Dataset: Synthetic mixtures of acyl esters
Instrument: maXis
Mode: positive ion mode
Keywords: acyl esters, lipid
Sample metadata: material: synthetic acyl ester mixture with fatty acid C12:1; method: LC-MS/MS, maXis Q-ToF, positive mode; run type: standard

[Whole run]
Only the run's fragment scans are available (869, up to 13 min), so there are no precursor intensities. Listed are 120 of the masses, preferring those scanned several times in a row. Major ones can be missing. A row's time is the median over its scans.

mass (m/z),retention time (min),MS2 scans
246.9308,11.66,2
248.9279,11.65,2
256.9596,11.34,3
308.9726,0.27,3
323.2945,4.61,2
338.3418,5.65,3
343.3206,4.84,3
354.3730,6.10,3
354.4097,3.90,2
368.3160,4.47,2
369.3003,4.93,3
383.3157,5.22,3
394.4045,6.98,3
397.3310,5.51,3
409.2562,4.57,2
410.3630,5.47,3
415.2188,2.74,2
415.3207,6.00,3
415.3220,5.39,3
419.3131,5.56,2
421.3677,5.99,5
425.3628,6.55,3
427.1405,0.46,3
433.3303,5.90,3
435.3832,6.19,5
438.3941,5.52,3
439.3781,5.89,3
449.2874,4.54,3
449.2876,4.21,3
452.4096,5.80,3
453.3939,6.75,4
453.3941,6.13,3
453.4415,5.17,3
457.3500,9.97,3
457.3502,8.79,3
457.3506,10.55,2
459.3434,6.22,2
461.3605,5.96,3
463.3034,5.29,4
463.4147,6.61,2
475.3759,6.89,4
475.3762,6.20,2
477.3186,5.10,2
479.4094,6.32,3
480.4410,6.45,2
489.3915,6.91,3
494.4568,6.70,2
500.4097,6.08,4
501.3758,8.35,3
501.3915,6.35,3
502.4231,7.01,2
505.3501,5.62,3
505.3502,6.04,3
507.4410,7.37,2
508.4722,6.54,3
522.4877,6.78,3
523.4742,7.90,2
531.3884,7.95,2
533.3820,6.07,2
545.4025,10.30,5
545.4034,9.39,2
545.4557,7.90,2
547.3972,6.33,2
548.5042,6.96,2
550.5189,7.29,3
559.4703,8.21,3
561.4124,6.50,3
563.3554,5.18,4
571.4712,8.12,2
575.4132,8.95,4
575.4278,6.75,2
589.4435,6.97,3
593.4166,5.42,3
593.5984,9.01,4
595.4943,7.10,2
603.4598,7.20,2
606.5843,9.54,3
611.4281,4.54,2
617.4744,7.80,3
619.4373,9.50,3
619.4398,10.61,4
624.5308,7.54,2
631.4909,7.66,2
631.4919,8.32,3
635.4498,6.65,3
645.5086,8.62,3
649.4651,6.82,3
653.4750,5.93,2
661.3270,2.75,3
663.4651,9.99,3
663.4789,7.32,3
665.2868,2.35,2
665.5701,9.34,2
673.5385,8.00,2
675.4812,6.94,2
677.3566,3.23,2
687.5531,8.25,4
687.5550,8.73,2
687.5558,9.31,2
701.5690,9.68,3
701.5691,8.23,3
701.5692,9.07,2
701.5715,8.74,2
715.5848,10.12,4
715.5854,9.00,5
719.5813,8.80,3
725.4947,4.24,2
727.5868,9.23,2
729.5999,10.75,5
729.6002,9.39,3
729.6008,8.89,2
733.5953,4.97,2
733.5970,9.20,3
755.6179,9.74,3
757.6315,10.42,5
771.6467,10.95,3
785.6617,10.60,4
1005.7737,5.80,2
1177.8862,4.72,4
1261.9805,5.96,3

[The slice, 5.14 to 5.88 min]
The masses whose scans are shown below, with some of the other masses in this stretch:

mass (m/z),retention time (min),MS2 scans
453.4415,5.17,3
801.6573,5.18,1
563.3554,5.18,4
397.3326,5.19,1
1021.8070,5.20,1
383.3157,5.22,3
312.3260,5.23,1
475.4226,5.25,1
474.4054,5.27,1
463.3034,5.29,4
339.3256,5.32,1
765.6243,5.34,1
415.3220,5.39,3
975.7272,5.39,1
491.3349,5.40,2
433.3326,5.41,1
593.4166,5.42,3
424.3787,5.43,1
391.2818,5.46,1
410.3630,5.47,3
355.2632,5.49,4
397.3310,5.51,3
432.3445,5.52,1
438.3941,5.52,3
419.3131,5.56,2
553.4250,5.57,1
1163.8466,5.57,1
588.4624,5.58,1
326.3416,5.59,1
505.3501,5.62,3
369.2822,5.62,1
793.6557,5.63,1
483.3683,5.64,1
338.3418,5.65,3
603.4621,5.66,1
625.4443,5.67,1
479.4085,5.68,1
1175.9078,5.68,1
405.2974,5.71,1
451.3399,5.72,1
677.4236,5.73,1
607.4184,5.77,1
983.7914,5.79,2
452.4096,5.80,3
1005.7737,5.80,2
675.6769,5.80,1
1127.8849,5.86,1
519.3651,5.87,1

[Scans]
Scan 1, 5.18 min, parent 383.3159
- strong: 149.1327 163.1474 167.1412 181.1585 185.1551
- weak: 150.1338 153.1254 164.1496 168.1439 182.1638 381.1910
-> Tentative composition C23H43O4+. Another ion of the same compound would help confirm this.

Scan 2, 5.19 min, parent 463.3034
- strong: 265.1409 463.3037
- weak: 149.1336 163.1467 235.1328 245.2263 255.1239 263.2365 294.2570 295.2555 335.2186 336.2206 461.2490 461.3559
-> Tentative composition C25H44NaO6+. Another ion of the same compound would help confirm this.

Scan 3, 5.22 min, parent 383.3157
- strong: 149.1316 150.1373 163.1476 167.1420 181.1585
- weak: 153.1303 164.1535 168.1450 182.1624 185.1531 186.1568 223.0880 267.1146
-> Peaks explained: 167.1420 C11H19O+, 149.1316 C11H17+. [M+H]+ of C23H42O4; a weak lead is 3-[(Z)-dodec-5-enoyl]oxyundecanoic acid, CCCCCCC=CCCCC(=O)OC(CCCCCCCC)CC(=O)O or something close to it. Class: Fatty Acyls.
Candidates for C23H42O4 [M+H]+, with the chance of each: 3-[(Z)-dodec-5-enoyl]oxyundecanoic acid, CCCCCCC=CCCCC(=O)OC(CCCCCCCC)CC(=O)O, p=0.40 | 3-undec-10-enoyloxydodecanoic acid, C=CCCCCCCCCC(=O)OC(CCCCCCCCC)CC(=O)O, p=0.08 | none of these, p=0.52

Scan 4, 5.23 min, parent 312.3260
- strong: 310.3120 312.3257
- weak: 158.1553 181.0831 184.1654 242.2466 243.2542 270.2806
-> Tentative composition C20H42NO+.

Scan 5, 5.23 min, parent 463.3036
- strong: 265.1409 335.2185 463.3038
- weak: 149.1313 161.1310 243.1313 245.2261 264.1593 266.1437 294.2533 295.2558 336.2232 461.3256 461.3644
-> Tentative composition C25H44NaO6+. Another ion of the same compound would help confirm this.

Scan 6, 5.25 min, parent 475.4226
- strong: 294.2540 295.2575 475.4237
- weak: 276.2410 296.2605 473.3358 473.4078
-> [M+Na]+ of C28H56N2O2; a weak lead is N-[4-(dodecanoylamino)butyl]dodecanamide, CCCCCCCCCCCC(=O)NCCCCNC(=O)CCCCCCCCCCC or something close to it. Class: Fatty Acyls. Another ion of the same compound would help confirm this.

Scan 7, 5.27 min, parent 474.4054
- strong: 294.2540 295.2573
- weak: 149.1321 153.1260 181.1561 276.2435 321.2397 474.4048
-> Formula candidates: C29H52N3O2+, score 0.22. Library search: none.

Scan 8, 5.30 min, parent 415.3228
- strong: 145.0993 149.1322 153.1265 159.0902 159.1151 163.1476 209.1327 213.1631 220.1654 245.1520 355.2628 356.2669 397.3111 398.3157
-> Mass differences fit H2O to 397.3111. Tentative composition C27H43O3+. This scan alone may not settle the call.
Candidates for C27H46O5 [M+H-2H2O]+, with the chance of each: CC(C)OC(=O)CCC(C)C1CCC2C3C(O)CC4CC(O)CCC4(C)C3CC(O)C12C, p=0.28 | CCCOC(=O)CCC(C)C1CCC2C3C(O)CC4CC(O)CCC4(C)C3CC(O)C12C, p=0.09 | CC(C)OC1CCC2(C)C(C1)CC(O)C1C2CC(O)C2(C)C(C(C)CCC(=O)O)CCC12, p=0.04 | none of these, p=0.59

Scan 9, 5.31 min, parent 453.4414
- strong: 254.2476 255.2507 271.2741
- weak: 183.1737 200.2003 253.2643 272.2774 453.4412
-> Comes out with scan 6, and the two masses fit one molecule, C28H56N2O2, as [M+Na]+ there and [M+H]+ here. Assigned product ions: 271.2741 C16H35N2O+, 254.2476 C16H32NO+, 183.1737 C12H23O+. [M+H]+ of C28H56N2O2; probably N-[4-(dodecanoylamino)butyl]dodecanamide, CCCCCCCCCCCC(=O)NCCCCNC(=O)CCCCCCCCCCC or a near isomer. Class: Fatty Acyls.

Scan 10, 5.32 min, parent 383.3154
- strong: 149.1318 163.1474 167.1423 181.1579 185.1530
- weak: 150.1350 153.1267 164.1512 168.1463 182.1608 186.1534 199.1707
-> Fragments: 181.1579 C12H21O+, 167.1423 C11H19O+, 163.1474 C12H19+, 149.1318 C11H17+. [M+H]+ of C23H42O4; a weak lead is 3-[(Z)-dodec-5-enoyl]oxyundecanoic acid, CCCCCCC=CCCCC(=O)OC(CCCCCCCC)CC(=O)O or something close to it. Class: Fatty Acyls.
Candidates for C23H42O4 [M+H]+, with the chance of each: 3-[(Z)-dodec-5-enoyl]oxyundecanoic acid, CCCCCCC=CCCCC(=O)OC(CCCCCCCC)CC(=O)O, p=0.40 | 3-undec-10-enoyloxydodecanoic acid, C=CCCCCCCCCC(=O)OC(CCCCCCCCC)CC(=O)O, p=0.08 | none of these, p=0.52

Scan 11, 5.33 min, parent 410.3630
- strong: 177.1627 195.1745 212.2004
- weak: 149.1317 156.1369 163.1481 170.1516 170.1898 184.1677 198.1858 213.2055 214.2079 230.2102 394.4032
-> Assigned product ions: 230.2102 C13H28NO2+, 212.2004 C13H26NO+, 195.1745 C13H23O+, 177.1627 C13H21+, 170.1898 C11H24N+, 163.1481 C12H19+. Tentative composition C25H48NO3+.

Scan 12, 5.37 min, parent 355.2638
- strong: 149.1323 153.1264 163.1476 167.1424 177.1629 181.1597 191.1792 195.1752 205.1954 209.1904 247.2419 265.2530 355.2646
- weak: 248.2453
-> Assigned product ions: 247.2419 C18H31+, 149.1323 C11H17+. Tentative composition C24H35O2+.

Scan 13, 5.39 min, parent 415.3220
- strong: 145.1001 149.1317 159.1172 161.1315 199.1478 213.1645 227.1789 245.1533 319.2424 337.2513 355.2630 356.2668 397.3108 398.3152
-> Mass differences fit H2O to 397.3108. Fragment formulas: 355.2630 C24H35O2+, 245.1533 C16H21O2+. [M+H-2H2O]+ of C27H46O5; a weak lead is CC(C)OC(=O)CCC(C)C1CCC2C3C(O)CC4CC(O)CCC4(C)C3CC(O)C12C or something close to it. Class: Steroids and steroid derivatives.
Candidates for C27H46O5 [M+H-2H2O]+, with the chance of each: CC(C)OC(=O)CCC(C)C1CCC2C3C(O)CC4CC(O)CCC4(C)C3CC(O)C12C, p=0.39 | CCCOC(=O)CCC(C)C1CCC2C3C(O)CC4CC(O)CCC4(C)C3CC(O)C12C, p=0.12 | CC(C)OC1CCC2(C)C(C1)CC(O)C1C2CC(O)C2(C)C(C(C)CCC(=O)O)CCC12, p=0.06 | none of these, p=0.43

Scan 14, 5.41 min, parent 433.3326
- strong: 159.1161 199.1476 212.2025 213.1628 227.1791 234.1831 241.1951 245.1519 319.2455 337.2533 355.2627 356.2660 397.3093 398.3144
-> Assigned product ions: 397.3093 C27H41O2+, 355.2627 C24H35O2+, 245.1519 C16H21O2+, 227.1791 C17H23+, 213.1628 C16H21+, 159.1161 C12H15+. Composition C27H45O4+; not identified further. Class: Steroids and steroid derivatives.
Candidates for C27H46O5 [M+H-H2O]+, with the chance of each: CC(C)OC(=O)CCC(C)C1CCC2C3C(O)CC4CC(O)CCC4(C)C3CC(O)C12C, p=0.39 | CCCOC(=O)CCC(C)C1CCC2C3C(O)CC4CC(O)CCC4(C)C3CC(O)C12C, p=0.12 | CC(C)OC1CC2CC(O)CCC2(C)C2CC(O)C3(C)C(C(C)CCC(=O)O)CCC3C12, p=0.04 | CC(C)OC1CCC2(C)C(C1)CC(O)C1C2CC(O)C2(C)C(C(C)CCC(=O)O)CCC12, p=0.04 | none of these, p=0.41

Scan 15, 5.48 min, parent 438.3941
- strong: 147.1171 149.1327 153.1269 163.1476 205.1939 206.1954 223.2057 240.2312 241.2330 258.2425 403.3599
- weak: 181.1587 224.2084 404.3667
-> Peaks explained: 240.2312 C15H30NO+, 223.2057 C15H27O+, 205.1939 C15H25+, 163.1476 C12H19+. Composition C27H52NO3+; not identified further. Class: Fatty Acyls.

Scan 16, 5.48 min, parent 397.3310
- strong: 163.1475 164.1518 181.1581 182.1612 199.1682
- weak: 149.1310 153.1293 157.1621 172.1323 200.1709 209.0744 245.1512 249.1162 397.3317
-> Composition C24H45O4+; not identified further. Class: Fatty Acyls. This scan alone may not settle the call.

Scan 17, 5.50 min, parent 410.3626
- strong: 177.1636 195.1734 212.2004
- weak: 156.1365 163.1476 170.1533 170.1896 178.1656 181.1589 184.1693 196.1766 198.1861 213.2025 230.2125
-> Tentative composition C25H48NO3+.

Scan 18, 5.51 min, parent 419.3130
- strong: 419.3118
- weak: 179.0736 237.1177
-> Composition C24H44NaO4+; not identified further. Another ion of the same compound would help confirm this.

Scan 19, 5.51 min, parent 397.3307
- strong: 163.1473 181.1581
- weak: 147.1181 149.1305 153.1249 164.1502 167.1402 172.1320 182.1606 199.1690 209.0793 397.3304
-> Fragments: 181.1581 C12H21O+, 163.1473 C12H19+. Composition C24H45O4+; not identified further.

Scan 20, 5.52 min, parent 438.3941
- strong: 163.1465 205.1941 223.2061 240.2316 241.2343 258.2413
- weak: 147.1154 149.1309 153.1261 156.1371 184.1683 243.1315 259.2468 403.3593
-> Tentative composition C27H52NO3+. This scan alone may not settle the call.

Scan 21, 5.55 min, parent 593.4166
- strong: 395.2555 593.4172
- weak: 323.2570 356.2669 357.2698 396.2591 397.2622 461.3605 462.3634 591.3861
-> Tentative composition C36H58NaO5+. Another ion of the same compound would help confirm this.

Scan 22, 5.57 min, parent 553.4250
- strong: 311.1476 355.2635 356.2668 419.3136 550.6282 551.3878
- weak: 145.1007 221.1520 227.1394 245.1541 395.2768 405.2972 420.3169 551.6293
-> Assigned ions: 419.3136 C26H43O4+, 405.2972 C25H41O4+, 221.1520 C14H21O2+, 145.1007 C11H13+. Composition C36H57O4+; not identified further.

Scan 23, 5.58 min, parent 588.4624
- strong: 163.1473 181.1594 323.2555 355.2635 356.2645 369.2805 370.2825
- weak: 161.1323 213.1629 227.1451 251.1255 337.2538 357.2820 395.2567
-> Peaks explained: 323.2555 C20H35O3+, 213.1629 C16H21+, 163.1473 C12H19+, 161.1323 C12H17+. Tentative composition C36H62NO5+.

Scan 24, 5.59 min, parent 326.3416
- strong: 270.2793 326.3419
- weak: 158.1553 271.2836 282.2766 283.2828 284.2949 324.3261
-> Fragments: 284.2949 C18H38NO+, 270.2793 C17H36NO+. C21H44NO+; most likely C21H43NO as [M+H]+. No structure assigned. Class: Fatty Acyls.

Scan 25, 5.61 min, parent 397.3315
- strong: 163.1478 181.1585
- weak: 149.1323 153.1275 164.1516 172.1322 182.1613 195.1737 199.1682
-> Fragments: 199.1682 C12H23O2+, 181.1585 C12H21O+, 163.1478 C12H19+. Composition C24H45O4+; not identified further.

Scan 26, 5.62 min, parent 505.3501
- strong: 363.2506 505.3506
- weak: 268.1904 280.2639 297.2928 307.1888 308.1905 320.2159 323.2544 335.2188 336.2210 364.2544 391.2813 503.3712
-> Tentative composition C28H50NaO6+. Another ion of the same compound would help confirm this.

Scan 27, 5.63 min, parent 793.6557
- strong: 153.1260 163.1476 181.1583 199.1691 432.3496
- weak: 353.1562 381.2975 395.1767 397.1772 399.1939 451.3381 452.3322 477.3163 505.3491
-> Fragments: 381.2975 C23H41O4+, 199.1691 C12H23O2+, 181.1583 C12H21O+, 163.1476 C12H19+, 153.1260 C10H17O+. Tentative composition C48H89O8+.

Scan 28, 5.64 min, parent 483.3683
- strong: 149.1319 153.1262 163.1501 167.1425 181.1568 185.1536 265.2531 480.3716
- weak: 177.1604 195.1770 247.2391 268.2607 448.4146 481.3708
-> Fragment formulas: 185.1536 C11H21O2+, 167.1425 C11H19O+, 153.1262 C10H17O+, 149.1319 C11H17+. C28H51O6+; most likely C28H50O6 as [M+H]+. No structure assigned.

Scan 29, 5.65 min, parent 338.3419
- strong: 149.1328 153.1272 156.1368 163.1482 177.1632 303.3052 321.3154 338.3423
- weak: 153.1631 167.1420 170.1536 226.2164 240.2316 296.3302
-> Mass differences fit NH3 to 321.3154, C2H2O to 296.3302. Assigned ions: 321.3154 C22H41O+, 177.1632 C13H21+, 163.1482 C12H19+, 156.1368 C9H18NO+, 153.1272 C10H17O+, 149.1328 C11H17+. C22H44NO+; most likely C22H43NO as [M+H]+. No structure assigned.

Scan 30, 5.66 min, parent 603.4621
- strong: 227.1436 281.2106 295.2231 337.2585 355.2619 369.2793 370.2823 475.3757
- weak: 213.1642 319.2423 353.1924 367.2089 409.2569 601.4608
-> Peaks explained: 475.3757 C30H51O4+, 355.2619 C24H35O2+, 337.2585 C17H37O6+, 281.2106 C17H29O3+. Composition C37H63O6+; not identified further.

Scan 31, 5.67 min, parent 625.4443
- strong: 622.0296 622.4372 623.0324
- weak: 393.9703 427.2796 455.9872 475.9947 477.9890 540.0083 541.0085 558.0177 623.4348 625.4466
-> Composition C37H62NaO6+; not identified further. Another ion of the same compound would help confirm this. Much of the strong signal is not assigned to this ion.

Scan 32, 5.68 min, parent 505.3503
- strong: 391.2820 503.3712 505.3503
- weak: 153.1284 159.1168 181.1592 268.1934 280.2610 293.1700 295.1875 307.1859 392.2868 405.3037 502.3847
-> Comes out with scan 28, and together they fit one molecule, C28H50O6, as [M+H]+ there and [M+Na]+ here. So this ion is probably C28H50NaO6+.

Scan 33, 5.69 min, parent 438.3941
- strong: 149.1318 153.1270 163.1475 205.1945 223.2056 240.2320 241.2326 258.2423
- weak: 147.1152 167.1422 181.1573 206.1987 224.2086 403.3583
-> Fragments: 240.2320 C15H30NO+, 223.2056 C15H27O+, 205.1945 C15H25+. Composition C27H52NO3+; not identified further. Class: Fatty Acyls.

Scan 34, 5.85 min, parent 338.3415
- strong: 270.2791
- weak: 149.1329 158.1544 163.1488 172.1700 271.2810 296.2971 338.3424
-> Mass differences fit C5H8 to 270.2791. [M+H]+ of C22H43NO; a weak lead is amylamine-C17:1, CCCCCCC=CCCCCCCCCC(=O)NCCCCC or something close to it.

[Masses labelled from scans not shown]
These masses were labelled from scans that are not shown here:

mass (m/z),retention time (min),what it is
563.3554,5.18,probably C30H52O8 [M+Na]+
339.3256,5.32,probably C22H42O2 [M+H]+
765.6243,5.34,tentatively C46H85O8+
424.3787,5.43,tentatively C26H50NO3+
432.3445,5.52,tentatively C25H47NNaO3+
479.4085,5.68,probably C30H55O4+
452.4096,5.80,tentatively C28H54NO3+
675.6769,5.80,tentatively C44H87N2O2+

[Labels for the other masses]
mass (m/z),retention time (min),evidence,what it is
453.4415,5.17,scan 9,"likely N-[4-(dodecanoylamino)butyl]dodecanamide or an isomer, C28H56N2O2 [M+H]+"
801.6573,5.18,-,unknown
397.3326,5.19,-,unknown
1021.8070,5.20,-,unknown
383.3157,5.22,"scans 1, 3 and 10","tentatively 3-[(Z)-dodec-5-enoyl]oxyundecanoic acid or an isomer, C23H42O4 [M+H]+"
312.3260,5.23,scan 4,tentatively C20H42NO+
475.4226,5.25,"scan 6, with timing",probably [M+Na]+ of the molecule that gives 453.4415 (likely N-[4-(dodecanoylamino)butyl]dodecanamide or an isomer)
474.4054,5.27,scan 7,unknown
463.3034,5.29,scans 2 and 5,tentatively C25H44NaO6+
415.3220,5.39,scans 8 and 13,"tentatively CC(C)OC(=O)CCC(C)C1CCC2C3C(O)CC4CC(O)CCC4(C)C3CC(O)C12C or an isomer, C27H46O5 [M+H-2H2O]+"
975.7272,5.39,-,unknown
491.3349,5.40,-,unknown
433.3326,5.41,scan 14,C27H45O4+
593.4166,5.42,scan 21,tentatively C36H58NaO5+
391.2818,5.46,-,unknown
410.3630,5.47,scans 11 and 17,tentatively C25H48NO3+
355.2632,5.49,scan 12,tentatively C24H35O2+
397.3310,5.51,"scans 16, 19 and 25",probably C24H45O4+
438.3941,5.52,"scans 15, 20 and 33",C27H52NO3+
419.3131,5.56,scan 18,probably C24H44NaO4+
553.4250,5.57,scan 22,probably C36H57O4+
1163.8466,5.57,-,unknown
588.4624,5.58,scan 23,tentatively C36H62NO5+
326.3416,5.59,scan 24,probably C21H43NO [M+H]+
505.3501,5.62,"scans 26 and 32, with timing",probably [M+Na]+ of the molecule that gives 483.3683 (C28H50O6)
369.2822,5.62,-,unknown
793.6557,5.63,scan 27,tentatively C48H89O8+
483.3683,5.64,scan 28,probably C28H50O6 [M+H]+
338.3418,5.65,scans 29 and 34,"tentatively amylamine-C17:1 or an isomer, C22H43NO [M+H]+, usually a lab contaminant"
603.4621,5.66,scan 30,probably C37H63O6+
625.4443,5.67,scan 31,probably C37H62NaO6+ (the spectrum may be mixed)
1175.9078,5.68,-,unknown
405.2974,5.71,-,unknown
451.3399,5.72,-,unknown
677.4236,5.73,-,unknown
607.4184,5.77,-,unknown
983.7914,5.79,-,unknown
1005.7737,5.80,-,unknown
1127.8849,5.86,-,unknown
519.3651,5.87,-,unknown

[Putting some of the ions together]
- At 5.17 min, 2 masses probably come from one molecule, likely N-[4-(dodecanoylamino)butyl]dodecanamide or an isomer (C28H56N2O2): 453.4415 [M+H]+ and 475.4226 [M+Na]+.
- At 5.64 min, 2 masses probably come from one molecule, C28H50O6: 483.3683 [M+H]+ and 505.3501 [M+Na]+.